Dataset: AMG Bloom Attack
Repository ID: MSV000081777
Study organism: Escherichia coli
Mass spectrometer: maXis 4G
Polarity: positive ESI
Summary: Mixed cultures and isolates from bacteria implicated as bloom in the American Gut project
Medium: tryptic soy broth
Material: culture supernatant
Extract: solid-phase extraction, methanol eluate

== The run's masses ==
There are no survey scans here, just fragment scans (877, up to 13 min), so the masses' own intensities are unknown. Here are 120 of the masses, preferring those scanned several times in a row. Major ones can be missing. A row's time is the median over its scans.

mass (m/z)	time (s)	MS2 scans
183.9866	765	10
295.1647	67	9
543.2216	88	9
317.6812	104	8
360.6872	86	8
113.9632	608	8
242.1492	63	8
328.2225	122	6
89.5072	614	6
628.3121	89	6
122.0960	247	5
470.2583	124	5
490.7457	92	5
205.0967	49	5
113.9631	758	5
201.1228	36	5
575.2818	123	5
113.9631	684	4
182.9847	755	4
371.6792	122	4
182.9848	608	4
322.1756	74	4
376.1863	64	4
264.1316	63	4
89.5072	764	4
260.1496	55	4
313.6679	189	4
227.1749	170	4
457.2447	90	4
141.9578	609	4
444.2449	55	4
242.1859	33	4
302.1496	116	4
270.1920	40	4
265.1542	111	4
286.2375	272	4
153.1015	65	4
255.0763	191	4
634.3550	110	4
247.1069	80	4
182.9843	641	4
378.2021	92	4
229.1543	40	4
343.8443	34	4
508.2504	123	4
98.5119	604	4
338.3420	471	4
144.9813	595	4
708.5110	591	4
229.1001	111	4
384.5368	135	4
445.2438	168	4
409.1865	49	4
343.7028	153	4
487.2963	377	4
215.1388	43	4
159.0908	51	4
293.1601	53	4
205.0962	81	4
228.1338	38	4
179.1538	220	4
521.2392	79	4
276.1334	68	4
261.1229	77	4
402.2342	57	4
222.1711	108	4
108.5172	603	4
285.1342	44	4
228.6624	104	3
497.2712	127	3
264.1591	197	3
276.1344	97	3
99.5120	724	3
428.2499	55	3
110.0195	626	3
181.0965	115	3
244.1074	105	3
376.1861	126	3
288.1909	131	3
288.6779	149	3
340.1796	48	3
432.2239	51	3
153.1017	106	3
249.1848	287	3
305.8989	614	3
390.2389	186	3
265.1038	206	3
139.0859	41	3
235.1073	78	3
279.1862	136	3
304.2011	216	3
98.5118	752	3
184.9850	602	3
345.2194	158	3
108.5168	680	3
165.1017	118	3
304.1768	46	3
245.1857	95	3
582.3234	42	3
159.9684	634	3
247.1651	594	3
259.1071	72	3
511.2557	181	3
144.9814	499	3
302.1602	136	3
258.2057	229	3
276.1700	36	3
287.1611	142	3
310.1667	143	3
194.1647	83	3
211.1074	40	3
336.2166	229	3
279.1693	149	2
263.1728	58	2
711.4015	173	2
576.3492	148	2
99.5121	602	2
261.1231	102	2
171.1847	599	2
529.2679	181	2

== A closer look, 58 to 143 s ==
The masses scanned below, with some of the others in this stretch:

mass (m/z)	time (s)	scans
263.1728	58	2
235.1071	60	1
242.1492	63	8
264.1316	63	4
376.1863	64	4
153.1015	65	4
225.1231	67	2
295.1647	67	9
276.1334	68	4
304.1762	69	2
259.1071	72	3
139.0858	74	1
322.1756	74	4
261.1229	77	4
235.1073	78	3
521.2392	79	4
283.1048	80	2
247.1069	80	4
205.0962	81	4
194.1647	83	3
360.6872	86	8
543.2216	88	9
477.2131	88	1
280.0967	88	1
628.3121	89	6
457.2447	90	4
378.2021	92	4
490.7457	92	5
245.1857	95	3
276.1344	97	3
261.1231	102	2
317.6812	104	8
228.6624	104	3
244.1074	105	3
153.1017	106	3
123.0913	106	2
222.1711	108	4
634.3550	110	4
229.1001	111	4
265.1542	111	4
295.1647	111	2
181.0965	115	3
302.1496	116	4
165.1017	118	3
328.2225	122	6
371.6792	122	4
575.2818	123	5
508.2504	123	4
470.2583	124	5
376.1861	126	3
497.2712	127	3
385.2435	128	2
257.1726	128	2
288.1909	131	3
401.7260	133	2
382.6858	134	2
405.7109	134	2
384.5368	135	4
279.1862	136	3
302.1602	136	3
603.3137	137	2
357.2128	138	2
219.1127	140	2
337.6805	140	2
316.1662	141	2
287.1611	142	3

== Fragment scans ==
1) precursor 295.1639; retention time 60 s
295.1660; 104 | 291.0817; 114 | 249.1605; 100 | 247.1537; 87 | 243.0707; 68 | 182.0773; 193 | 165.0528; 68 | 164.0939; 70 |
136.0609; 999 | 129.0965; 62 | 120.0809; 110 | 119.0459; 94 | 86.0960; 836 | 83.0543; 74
[M+H]+ of C15H22N2O4; probably H-Leu-Tyr-OH, CC(C)CC(N)C(=O)NC(Cc1ccc(O)cc1)C(=O)O or a near isomer. Confidence 0.75. Class: Carboxylic acids and derivatives.
Chance of each structure for C15H22N2O4 [M+H]+: H-Leu-Tyr-OH, CC(C)CC(N)C(=O)NC(Cc1ccc(O)cc1)C(=O)O, p=0.24 | Ile-Tyr, CCC(C)C(N)C(=O)NC(Cc1ccc(O)cc1)C(=O)O, p=0.13 | none of these, p=0.63
Fragment ions: 295.1660 C15H23N2O4+ (precursor) | 249.1605 C14H21N2O2+ (loss of CH2O2) | 165.0528 C9H9O3+ | 136.0609 C4H10NO4+ | 120.0809 C8H10N+ | 119.0459 C3H7N2O3+ | 86.0960 C5H12N+

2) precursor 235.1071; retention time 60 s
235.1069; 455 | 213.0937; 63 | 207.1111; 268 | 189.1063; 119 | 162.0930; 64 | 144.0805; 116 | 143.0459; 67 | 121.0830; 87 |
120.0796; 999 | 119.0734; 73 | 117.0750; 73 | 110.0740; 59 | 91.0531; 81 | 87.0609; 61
[M+H]+ of C12H14N2O3; a weak lead is CYCLO(-PHE-SER), O=C1NC(Cc2ccccc2)C(=O)NC1CO or something close to it. Confidence 0.68. Class: Carboxylic acids and derivatives.
Fragment ions: 235.1069 C12H15N2O3+ (precursor) | 207.1111 C11H15N2O2+ (loss of CO) | 144.0805 C10H10N+ (loss of C2H5NO3) | 143.0459 C5H7N2O3+ (loss of C7H8) | 120.0796 C8H10N+ | 91.0531 C7H7+

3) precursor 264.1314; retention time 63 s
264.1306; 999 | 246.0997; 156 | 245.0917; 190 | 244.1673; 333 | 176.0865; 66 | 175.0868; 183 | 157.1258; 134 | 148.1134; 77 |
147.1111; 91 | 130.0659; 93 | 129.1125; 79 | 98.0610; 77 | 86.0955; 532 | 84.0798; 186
Small ions: 147.1111 C6H15N2O2+, 98.0610 C5H8NO+, 86.0955 C5H12N+, 84.0798 C5H10N+. Often a marker: 86.0955 (leucine or isoleucine immonium), 84.0798 (lysine or pipecolate immonium); isomers are possible. No formula scored well. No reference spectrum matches.

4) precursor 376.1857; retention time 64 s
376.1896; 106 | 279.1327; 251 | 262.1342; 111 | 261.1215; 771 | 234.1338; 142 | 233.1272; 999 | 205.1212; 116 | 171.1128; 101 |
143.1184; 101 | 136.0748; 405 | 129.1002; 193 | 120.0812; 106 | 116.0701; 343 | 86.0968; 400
[M+H]+ of C19H25N3O5; a weak lead is Pro-Tyr-Pro, O=C(NC(Cc1ccc(O)cc1)C(=O)N1CCCC1C(=O)O)C1CCCN1 or something close to it. Confidence 0.51.
Chance of each structure for C19H25N3O5 [M+H]+: Pro-Tyr-Pro, O=C(NC(Cc1ccc(O)cc1)C(=O)N1CCCC1C(=O)O)C1CCCN1, p=0.17 | none of these, p=0.83
Fragment ions: 279.1327 C14H19N2O4+ (loss of C5H7NO) | 262.1342 C17H16N3+ | 261.1215 C14H17N2O3+ | 234.1338 C10H20NO5+ | 233.1272 C13H17N2O2+ | 205.1212 C13H17O2+ | 171.1128 C8H15N2O2+ | 143.1184 C7H15N2O+ | 136.0748 C8H10NO+ | 129.1002 C6H13N2O+ | 120.0812 C8H10N+ | 116.0701 C5H10NO2+ | 86.0968 C5H12N+

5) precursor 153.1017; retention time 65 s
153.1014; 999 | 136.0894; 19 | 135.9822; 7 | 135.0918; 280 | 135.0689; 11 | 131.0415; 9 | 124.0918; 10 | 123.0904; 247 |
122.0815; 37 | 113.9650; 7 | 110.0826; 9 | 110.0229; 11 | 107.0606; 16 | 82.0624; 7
Ion C8H13N2O+, likely [M+H]+ of C8H12N2O; structure open. Confidence 0.93. Class: Diazines. A better scan would help confirm this.
Chance of each structure for C8H12N2O [M+H]+: 2-(3,6-dimethylpyrazin-2-yl)ethanol, Cc1cnc(C)c(CCO)n1, p=0.18 | Cc1cnc(CCO)c(C)n1 (in silico), p=0.05 | 2-(5,6-dimethylpyrazin-2-yl)ethanol, Cc1ncc(CCO)nc1C, p=0.03 | none of these, p=0.74
Fragment ions: 153.1014 C8H13N2O+ (precursor) | 135.0918 C8H11N2+ (loss of H2O) | 123.0904 C7H11N2+ (loss of CH2O) | 107.0606 C6H7N2+ (loss of C2H6O)

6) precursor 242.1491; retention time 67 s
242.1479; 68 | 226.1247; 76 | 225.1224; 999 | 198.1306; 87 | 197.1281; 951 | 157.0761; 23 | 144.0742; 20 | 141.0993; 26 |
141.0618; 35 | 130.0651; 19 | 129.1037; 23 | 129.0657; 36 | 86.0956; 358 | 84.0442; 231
[M+H]+ of C11H19N3O3; a weak lead is CC(C)CC1NC(=O)C(CCC(N)=O)NC1=O or something close to it. Confidence 0.62. Class: Carboxylic acids and derivatives.
Fragment ions: 242.1479 C11H20N3O3+ (precursor) | 225.1224 C11H17N2O3+ (loss of NH3) | 197.1281 C10H17N2O2+ (loss of CH3NO) | 86.0956 C5H12N+ | 84.0442 C4H6NO+

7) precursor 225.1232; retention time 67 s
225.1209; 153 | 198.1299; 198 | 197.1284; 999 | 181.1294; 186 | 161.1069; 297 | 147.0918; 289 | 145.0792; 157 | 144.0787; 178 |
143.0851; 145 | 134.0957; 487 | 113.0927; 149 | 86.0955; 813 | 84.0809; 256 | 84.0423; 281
Elutes with scan 6, and the two masses fit one molecule, C11H19N3O3, as [M+H]+ there and [M+H-NH3]+ here. So this ion is probably C11H17N2O3+.
Chance of each structure for C11H18N2O4 [M+H-H2O]+: Pyroglutamylleucine, CC(C)CC(NC(=O)C1CCC(=O)N1)C(=O)O, p=0.09 | PyroglutamylIsoleucine, CCC(C)C(NC(=O)C1CCC(=O)N1)C(=O)O, p=0.03 | none of these, p=0.88
Fragment ions: 225.1209 C11H17N2O3+ (precursor) | 197.1284 C10H17N2O2+ (loss of CO) | 161.1069 C10H13N2+ (loss of CH2O2 + H2O) | 147.0918 C9H11N2+ (loss of C2H6O3) | 144.0787 C10H10N+ | 134.0957 C9H12N+ (loss of C2H5NO3) | 86.0955 C5H12N+ | 84.0809 C5H10N+

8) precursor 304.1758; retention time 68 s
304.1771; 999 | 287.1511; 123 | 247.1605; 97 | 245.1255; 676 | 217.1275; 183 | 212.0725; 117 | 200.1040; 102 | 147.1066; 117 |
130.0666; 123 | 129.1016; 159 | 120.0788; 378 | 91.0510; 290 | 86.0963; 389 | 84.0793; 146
[M+H]+ of C15H21N5O2; a weak lead is N=C(N)NCCCC1NC(=O)C(Cc2ccccc2)NC1=O or something close to it. Confidence 0.65. Class: Carboxylic acids and derivatives. A better scan would help confirm this.
Fragment ions: 304.1771 C15H22N5O2+ (precursor) | 287.1511 C15H19N4O2+ (loss of NH3) | 129.1016 C6H13N2O+ | 120.0788 C8H10N+ | 91.0510 C2H7N2O2+ | 86.0963 C5H12N+ | 84.0793 C5H10N+

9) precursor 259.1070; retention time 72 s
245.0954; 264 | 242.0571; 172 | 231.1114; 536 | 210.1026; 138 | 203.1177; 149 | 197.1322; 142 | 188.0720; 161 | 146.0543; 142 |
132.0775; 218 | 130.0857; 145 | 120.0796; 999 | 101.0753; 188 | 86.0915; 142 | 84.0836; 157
Ion formula probably C14H15N2O3+. A better scan would help confirm this. Much of the strong signal is not assigned to this ion.

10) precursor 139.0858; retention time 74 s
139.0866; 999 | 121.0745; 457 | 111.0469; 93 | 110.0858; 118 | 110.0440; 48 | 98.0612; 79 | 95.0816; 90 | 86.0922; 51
Ion C7H11N2O+, likely [M+H]+ of C7H10N2O; structure open. A better scan would help confirm this. Confidence 0.87.
Chance of each structure for C7H10N2O [M+H]+: 2-(3-methylpyrazin-2-yl)ethanol, Cc1nccnc1CCO, p=0.27 | 2-(6-methylpyrazin-2-yl)ethanol, Cc1cncc(CCO)n1, p=0.19 | 2-(5-methylpyrazin-2-yl)ethanol, Cc1cnc(CCO)cn1, p=0.04 | 3-(2-methyl-1H-imidazol-5-yl)prop-2-en-1-ol, Cc1ncc(C=CCO)[nH]1, p=0.03 | none of these, p=0.47
Fragment ions: 139.0866 C7H11N2O+ (precursor) | 121.0745 C7H9N2+ (loss of H2O) | 98.0612 C5H8NO+ (loss of C2H3N)

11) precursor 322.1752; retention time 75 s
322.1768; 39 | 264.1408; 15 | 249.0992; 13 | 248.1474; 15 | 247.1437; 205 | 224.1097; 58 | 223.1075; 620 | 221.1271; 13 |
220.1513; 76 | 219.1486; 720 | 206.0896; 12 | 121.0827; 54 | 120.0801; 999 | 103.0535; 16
[M+H]+ of C16H23N3O4; probably Val-Phe-Gly, CC(C)C(N)C(=O)NC(Cc1ccccc1)C(=O)NCC(=O)O or a near isomer. Confidence 0.79. Class: Polypeptides.
Fragment ions: 322.1768 C16H24N3O4+ (precursor) | 247.1437 C14H19N2O2+ (loss of C2H5NO2) | 223.1075 C11H15N2O3+ (loss of C5H9NO) | 219.1486 C13H19N2O+ | 120.0801 C8H10N+

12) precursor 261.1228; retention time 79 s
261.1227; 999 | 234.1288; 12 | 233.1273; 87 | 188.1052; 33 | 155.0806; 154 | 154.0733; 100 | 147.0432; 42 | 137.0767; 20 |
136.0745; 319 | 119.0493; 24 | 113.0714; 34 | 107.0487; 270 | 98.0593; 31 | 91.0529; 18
Level 3: C14H16N2O3 | [M+H]+ | cyclo(tyrosyl-prolyl) or isomer | O=C1C(Cc2ccc(O)cc2)N=C(O)C2CCCN12. Belongs to Carboxylic acids and derivatives.
Fragment ions: 261.1227 C14H17N2O3+ (precursor) | 233.1273 C13H17N2O2+ (loss of CO) | 188.1052 C12H14NO+ (loss of C2H3NO2) | 155.0806 C7H11N2O2+ | 147.0432 C9H7O2+ | 136.0745 C8H10NO+ | 119.0493 C8H7O+ | 113.0714 C5H9N2O+ | 107.0487 C7H7O+ | 98.0593 C5H8NO+ | 91.0529 C7H7+

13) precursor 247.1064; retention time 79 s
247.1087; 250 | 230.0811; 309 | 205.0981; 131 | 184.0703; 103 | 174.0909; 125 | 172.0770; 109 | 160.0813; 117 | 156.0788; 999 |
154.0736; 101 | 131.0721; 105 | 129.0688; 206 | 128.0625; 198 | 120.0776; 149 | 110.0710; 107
Ion formula probably C13H15N2O3+. Confidence 0.59.
Fragment ions: 247.1087 C13H15N2O3+ (precursor) | 230.0811 C13H12NO3+ (loss of NH3) | 205.0981 C11H13N2O2+ (loss of C2H2O) | 174.0909 C11H12NO+ (loss of C2H3NO2) | 156.0788 C11H10N+ (loss of C2H5NO3) | 129.0688 C10H9+

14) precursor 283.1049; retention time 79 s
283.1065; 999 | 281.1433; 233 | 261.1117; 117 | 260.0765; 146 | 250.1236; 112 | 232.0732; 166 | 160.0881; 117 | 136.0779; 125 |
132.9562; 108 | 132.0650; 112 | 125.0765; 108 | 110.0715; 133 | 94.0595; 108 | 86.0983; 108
Comes out with scan 12, and the two masses fit one molecule, C14H16N2O3, as [M+H]+ there and [M+Na]+ here. So this ion is probably C14H16N2NaO3+.

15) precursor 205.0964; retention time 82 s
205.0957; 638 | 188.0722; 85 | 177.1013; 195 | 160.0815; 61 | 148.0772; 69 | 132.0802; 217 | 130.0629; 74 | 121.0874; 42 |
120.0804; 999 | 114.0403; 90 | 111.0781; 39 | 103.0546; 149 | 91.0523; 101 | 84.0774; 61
[M+H]+ of C11H12N2O2; a weak lead is O=C1CNC(=O)C(Cc2ccccc2)N1 or something close to it. Confidence 0.54. Class: Carboxylic acids and derivatives.
Fragment ions: 205.0957 C11H13N2O2+ (precursor) | 177.1013 C10H13N2O+ (loss of CO) | 132.0802 C9H10N+ (loss of C2H3NO2) | 130.0629 C9H8N+ (loss of C2H5NO2) | 120.0804 C8H10N+ (loss of C3H3NO2) | 103.0546 C8H7+ | 91.0523 C7H7+

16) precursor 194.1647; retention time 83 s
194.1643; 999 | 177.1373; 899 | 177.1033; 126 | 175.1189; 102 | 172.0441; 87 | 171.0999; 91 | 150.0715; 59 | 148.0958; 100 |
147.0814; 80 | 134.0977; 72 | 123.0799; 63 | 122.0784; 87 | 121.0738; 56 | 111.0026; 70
Ion C11H20N3+, likely [M+H]+ of C11H19N3; structure open. A better scan would help confirm this. Confidence 0.87.
Fragment ions: 194.1643 C11H20N3+ (precursor) | 177.1373 C11H17N2+ (loss of NH3) | 121.0738 C7H9N2+ (loss of C4H11N)

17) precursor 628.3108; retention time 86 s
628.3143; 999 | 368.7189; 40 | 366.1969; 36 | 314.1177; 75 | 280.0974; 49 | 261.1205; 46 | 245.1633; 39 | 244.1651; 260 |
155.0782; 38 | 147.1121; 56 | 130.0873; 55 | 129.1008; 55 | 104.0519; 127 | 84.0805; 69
Ion C27H46N7O8S+, likely [M+H]+ of C27H45N7O8S; structure open. Confidence 0.90. Class: Polypeptides. A better scan would help confirm this.
Chance of each structure for C27H45N7O8S [M+H]+: CSCCC(NC(=O)C(C)NC(=O)C1CCC(=O)N1)C(=O)NC(C)C(=O)N1CCCC1C(=O)NC(CCCCN)C(=O)O (in silico), p=0.18 | none of these, p=0.82
Fragment ions: 628.3143 C27H46N7O8S+ (precursor) | 245.1633 C15H21N2O+ | 244.1651 C11H22N3O3+ | 147.1121 C6H15N2O2+ | 129.1008 C6H13N2O+ | 104.0519 C4H10NS+ | 84.0805 C5H10N+

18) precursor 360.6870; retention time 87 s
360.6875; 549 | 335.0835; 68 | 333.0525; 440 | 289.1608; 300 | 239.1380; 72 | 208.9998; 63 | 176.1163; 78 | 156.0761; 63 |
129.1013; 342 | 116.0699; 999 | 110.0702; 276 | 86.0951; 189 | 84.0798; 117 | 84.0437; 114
Small ions: 116.0699 C5H10NO2+, 86.0951 C5H12N+, 84.0798 C5H10N+. Often a marker: 86.0951 (leucine or isoleucine immonium); isomers are possible. No formula scored well. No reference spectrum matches.

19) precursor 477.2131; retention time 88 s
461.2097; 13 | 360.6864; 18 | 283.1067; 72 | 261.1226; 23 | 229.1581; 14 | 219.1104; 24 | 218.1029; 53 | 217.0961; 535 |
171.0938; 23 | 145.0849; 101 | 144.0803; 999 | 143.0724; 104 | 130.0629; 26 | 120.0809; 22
Ion formula probably C26H29N4O5+. Confidence 0.67.
Fragment ions: 283.1067 C16H15N2O3+ | 218.1029 C9H16NO5+ | 217.0961 C12H13N2O2+ | 144.0803 C10H10N+

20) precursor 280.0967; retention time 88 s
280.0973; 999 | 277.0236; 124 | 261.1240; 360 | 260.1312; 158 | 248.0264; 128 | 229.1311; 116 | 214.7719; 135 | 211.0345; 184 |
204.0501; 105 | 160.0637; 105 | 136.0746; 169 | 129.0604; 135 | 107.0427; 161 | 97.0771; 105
Small ions: 97.0771 C5H9N2+. No formula scored well. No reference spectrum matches.

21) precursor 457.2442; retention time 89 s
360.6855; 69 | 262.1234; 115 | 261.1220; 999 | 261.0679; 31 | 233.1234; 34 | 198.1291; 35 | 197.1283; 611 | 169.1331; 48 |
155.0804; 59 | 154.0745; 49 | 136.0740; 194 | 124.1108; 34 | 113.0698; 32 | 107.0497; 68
[M+H]+ of C24H32N4O5; a weak lead is Mabetailiamide, CC(C)C1NC(=O)C2CCCN2C(=O)C(Cc2ccc(O)cc2)NC(=O)C2CCCN2C1=O or something close to it. Confidence 0.58. Class: Carboxylic acids and derivatives.
Fragment ions: 261.1220 C14H17N2O3+ | 197.1283 C10H17N2O2+ | 169.1331 C9H17N2O+ | 155.0804 C7H11N2O2+ | 136.0740 C8H10NO+ | 107.0497 C7H7O+

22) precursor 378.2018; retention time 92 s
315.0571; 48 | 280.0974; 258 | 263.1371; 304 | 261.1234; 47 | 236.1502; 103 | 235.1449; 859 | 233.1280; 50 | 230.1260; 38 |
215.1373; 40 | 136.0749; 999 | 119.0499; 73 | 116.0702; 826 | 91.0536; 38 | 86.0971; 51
[M+H]+ of C19H27N3O5; a weak lead is Tyr-Val-Pro, CC(C)C(NC(=O)C(N)Cc1ccc(O)cc1)C(=O)N1CCCC1C(=O)O or something close to it. Confidence 0.69. Class: Carboxylic acids and derivatives.
Fragment ions: 263.1371 C14H19N2O3+ | 261.1234 C14H17N2O3+ | 233.1280 C13H17N2O2+ | 136.0749 C8H10NO+ | 119.0499 C8H7O+ | 116.0702 C5H10NO2+ | 86.0971 C5H12N+

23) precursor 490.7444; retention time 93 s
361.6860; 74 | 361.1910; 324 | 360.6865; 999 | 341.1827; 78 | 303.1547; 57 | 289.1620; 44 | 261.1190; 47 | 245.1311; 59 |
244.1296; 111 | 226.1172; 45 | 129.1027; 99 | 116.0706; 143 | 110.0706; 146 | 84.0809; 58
Small ions: 116.0706 C5H10NO2+, 84.0809 C5H10N+. No formula scored well. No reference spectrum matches.

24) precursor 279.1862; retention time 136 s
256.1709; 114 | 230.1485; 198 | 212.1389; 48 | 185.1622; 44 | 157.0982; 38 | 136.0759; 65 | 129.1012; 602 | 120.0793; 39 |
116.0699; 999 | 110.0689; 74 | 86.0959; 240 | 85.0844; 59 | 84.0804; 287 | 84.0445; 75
Small ions: 116.0699 C5H10NO2+, 86.0959 C5H12N+, 84.0804 C5H10N+. Often a marker: 86.0959 (leucine or isoleucine immonium), 84.0804 (lysine or pipecolate immonium); isomers are possible. No formula scored well. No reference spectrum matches.

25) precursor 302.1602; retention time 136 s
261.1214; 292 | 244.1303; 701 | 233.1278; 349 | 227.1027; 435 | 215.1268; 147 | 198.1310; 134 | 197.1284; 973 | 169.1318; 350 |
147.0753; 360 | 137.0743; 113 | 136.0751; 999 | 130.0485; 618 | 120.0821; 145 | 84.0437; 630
No formula scored well. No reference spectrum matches.

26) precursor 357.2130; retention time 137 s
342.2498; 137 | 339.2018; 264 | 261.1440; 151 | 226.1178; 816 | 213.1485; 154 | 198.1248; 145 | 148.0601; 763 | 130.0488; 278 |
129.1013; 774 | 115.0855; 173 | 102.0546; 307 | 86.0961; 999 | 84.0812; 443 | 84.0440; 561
Ion C16H29N4O5+, likely [M+H]+ of C16H28N4O5; structure open. Confidence 0.87.
Fragment ions: 339.2018 C16H27N4O4+ (loss of H2O) | 261.1440 C11H21N2O5+ (loss of C5H8N2) | 226.1178 C10H16N3O3+ | 213.1485 C12H21O3+ | 148.0601 C5H10NO4+ | 130.0488 C5H8NO3+ | 129.1013 C6H13N2O+ | 115.0855 C5H11N2O+ | 102.0546 C4H8NO2+ | 86.0961 C5H12N+ | 84.0812 C5H10N+ | 84.0440 C4H6NO+

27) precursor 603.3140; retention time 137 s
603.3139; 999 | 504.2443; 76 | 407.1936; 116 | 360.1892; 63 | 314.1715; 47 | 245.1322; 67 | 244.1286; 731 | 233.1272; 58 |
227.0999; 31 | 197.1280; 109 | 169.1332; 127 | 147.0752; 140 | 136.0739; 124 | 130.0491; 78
[M+H]+ of C29H42N6O8; probably CC(C)C(N)C(=O)N1CCCC1C(=O)NC(Cc1ccc(O)cc1)C(=O)N1CCCC1C(=O)NC(CCC(N)=O)C(=O)O or a near isomer. Confidence 0.76. Class: Polypeptides.
Fragment ions: 603.3139 C29H43N6O8+ (precursor) | 504.2443 C24H34N5O7+ (loss of C5H9NO) | 244.1286 C10H18N3O4+ | 233.1272 C13H17N2O2+ | 197.1280 C10H17N2O2+ | 169.1332 C9H17N2O+ | 147.0752 C5H11N2O3+ | 130.0491 C5H8NO3+

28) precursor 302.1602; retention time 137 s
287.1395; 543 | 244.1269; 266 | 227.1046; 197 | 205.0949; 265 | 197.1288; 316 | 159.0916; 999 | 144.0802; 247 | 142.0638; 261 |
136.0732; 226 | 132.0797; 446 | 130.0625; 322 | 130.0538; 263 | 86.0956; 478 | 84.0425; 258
Small ions: 144.0802 C10H10N+, 86.0956 C5H12N+. Often a marker: 86.0956 (leucine or isoleucine immonium); isomers are possible. No formula scored well. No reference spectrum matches.

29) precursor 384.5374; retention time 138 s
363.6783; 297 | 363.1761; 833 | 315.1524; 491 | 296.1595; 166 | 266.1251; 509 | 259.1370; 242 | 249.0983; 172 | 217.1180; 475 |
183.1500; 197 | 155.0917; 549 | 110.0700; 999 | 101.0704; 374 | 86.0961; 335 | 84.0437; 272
Small ions: 101.0704 C4H9N2O+, 86.0961 C5H12N+. Often a marker: 86.0961 (leucine or isoleucine immonium); isomers are possible. No formula scored well. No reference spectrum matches.

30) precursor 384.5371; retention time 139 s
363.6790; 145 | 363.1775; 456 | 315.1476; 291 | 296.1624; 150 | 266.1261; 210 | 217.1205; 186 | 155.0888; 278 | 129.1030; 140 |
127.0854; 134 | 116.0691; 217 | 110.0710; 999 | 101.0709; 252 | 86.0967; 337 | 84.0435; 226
Small ions: 129.1030 C6H13N2O+, 116.0691 C5H10NO2+, 101.0709 C4H9N2O+, 86.0967 C5H12N+. Often a marker: 86.0967 (leucine or isoleucine immonium); isomers are possible. No formula scored well. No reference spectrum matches.

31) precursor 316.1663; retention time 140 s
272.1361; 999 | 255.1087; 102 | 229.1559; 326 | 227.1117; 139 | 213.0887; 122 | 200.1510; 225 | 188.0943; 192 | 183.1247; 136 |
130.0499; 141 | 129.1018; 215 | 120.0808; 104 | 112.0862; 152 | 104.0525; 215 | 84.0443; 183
Ion formula probably C17H22N3O3+. Another ion of the same compound would help confirm this. Confidence 0.60.
Fragment ions: 272.1361 C15H18N3O2+ (loss of C2H4O) | 130.0499 C5H8NO3+ | 129.1018 C6H13N2O+ | 120.0808 C8H10N+ | 112.0862 C5H10N3+ | 84.0443 C4H6NO+

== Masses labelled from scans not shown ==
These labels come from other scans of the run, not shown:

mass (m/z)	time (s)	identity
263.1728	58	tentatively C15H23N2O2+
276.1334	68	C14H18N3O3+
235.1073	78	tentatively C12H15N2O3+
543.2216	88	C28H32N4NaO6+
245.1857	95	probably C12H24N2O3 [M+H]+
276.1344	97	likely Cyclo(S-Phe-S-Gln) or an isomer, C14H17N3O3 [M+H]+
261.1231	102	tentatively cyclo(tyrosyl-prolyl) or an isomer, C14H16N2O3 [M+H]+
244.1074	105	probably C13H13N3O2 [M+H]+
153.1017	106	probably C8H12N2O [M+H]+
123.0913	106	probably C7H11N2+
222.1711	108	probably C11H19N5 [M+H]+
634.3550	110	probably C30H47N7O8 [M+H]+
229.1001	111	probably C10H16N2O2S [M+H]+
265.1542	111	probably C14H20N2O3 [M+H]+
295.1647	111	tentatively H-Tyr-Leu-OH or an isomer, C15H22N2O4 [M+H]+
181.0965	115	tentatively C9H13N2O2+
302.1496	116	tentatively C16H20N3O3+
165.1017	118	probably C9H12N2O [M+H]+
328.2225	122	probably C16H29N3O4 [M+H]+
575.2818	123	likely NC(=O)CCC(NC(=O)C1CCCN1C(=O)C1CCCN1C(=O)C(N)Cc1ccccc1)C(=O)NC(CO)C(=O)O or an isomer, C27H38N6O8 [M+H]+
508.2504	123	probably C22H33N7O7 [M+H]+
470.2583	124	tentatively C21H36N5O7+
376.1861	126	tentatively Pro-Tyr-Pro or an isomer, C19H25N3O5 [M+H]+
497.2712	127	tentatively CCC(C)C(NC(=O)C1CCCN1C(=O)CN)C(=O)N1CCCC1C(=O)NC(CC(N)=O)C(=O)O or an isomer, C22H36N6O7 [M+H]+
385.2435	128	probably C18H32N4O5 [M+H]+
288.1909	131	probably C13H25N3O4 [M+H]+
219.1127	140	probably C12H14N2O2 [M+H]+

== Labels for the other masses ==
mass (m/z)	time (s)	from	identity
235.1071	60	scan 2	tentatively CYCLO(-PHE-SER) or an isomer, C12H14N2O3 [M+H]+
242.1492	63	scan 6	tentatively CC(C)CC1NC(=O)C(CCC(N)=O)NC1=O or an isomer, C11H19N3O3 [M+H]+
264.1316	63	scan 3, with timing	probably [M+Na]+ of the molecule that gives 242.1492 (tentatively CC(C)CC1NC(=O)C(CCC(N)=O)NC1=O or an isomer)
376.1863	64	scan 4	tentatively Pro-Tyr-Pro or an isomer, C19H25N3O5 [M+H]+
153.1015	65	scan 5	probably C8H12N2O [M+H]+
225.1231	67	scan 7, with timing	probably [M+H-NH3]+ of the molecule that gives 242.1492 (tentatively CC(C)CC1NC(=O)C(CCC(N)=O)NC1=O or an isomer)
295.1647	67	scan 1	likely H-Leu-Tyr-OH or an isomer, C15H22N2O4 [M+H]+
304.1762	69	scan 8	tentatively N=C(N)NCCCC1NC(=O)C(Cc2ccccc2)NC1=O or an isomer, C15H21N5O2 [M+H]+
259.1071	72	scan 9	tentatively C14H15N2O3+ (the spectrum may be mixed)
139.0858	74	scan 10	probably C7H10N2O [M+H]+
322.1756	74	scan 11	likely Val-Phe-Gly or an isomer, C16H23N3O4 [M+H]+
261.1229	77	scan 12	tentatively cyclo(tyrosyl-prolyl) or an isomer, C14H16N2O3 [M+H]+
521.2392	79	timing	probably [2M+H]+ of the molecule that gives 261.1229 (tentatively cyclo(tyrosyl-prolyl) or an isomer)
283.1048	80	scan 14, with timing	probably [M+Na]+ of the molecule that gives 261.1229 (tentatively cyclo(tyrosyl-prolyl) or an isomer)
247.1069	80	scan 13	tentatively C13H15N2O3+
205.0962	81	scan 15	tentatively O=C1CNC(=O)C(Cc2ccccc2)N1 or an isomer, C11H12N2O2 [M+H]+
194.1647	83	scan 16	probably C11H19N3 [M+H]+
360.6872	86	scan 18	not assigned
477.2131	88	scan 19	tentatively C26H29N4O5+
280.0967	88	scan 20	not assigned
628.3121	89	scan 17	probably C27H45N7O8S [M+H]+
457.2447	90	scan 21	tentatively Mabetailiamide or an isomer, C24H32N4O5 [M+H]+
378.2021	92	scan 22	tentatively Tyr-Val-Pro or an isomer, C19H27N3O5 [M+H]+
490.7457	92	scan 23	not assigned
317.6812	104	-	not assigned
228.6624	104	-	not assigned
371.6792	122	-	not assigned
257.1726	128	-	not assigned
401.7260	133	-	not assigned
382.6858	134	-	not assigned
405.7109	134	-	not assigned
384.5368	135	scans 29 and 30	not assigned
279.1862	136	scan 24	not assigned
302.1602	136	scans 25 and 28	not assigned
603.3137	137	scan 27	likely CC(C)C(N)C(=O)N1CCCC1C(=O)NC(Cc1ccc(O)cc1)C(=O)N1CCCC1C(=O)NC(CCC(N)=O)C(=O)O or an isomer, C29H42N6O8 [M+H]+
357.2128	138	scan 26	probably C16H28N4O5 [M+H]+
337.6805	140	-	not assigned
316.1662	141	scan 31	tentatively C17H22N3O3+
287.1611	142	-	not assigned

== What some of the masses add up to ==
- At 63 s, 3 masses probably come from one molecule, tentatively CC(C)CC1NC(=O)C(CCC(N)=O)NC1=O or an isomer (C11H19N3O3): 242.1492 [M+H]+, 264.1316 [M+Na]+ and 225.1231 [M+H-NH3]+.
- At 77 s, 3 masses probably come from one molecule, tentatively cyclo(tyrosyl-prolyl) or an isomer (C14H16N2O3): 261.1229 [M+H]+, 283.1048 [M+Na]+ and 521.2392 [2M+H]+.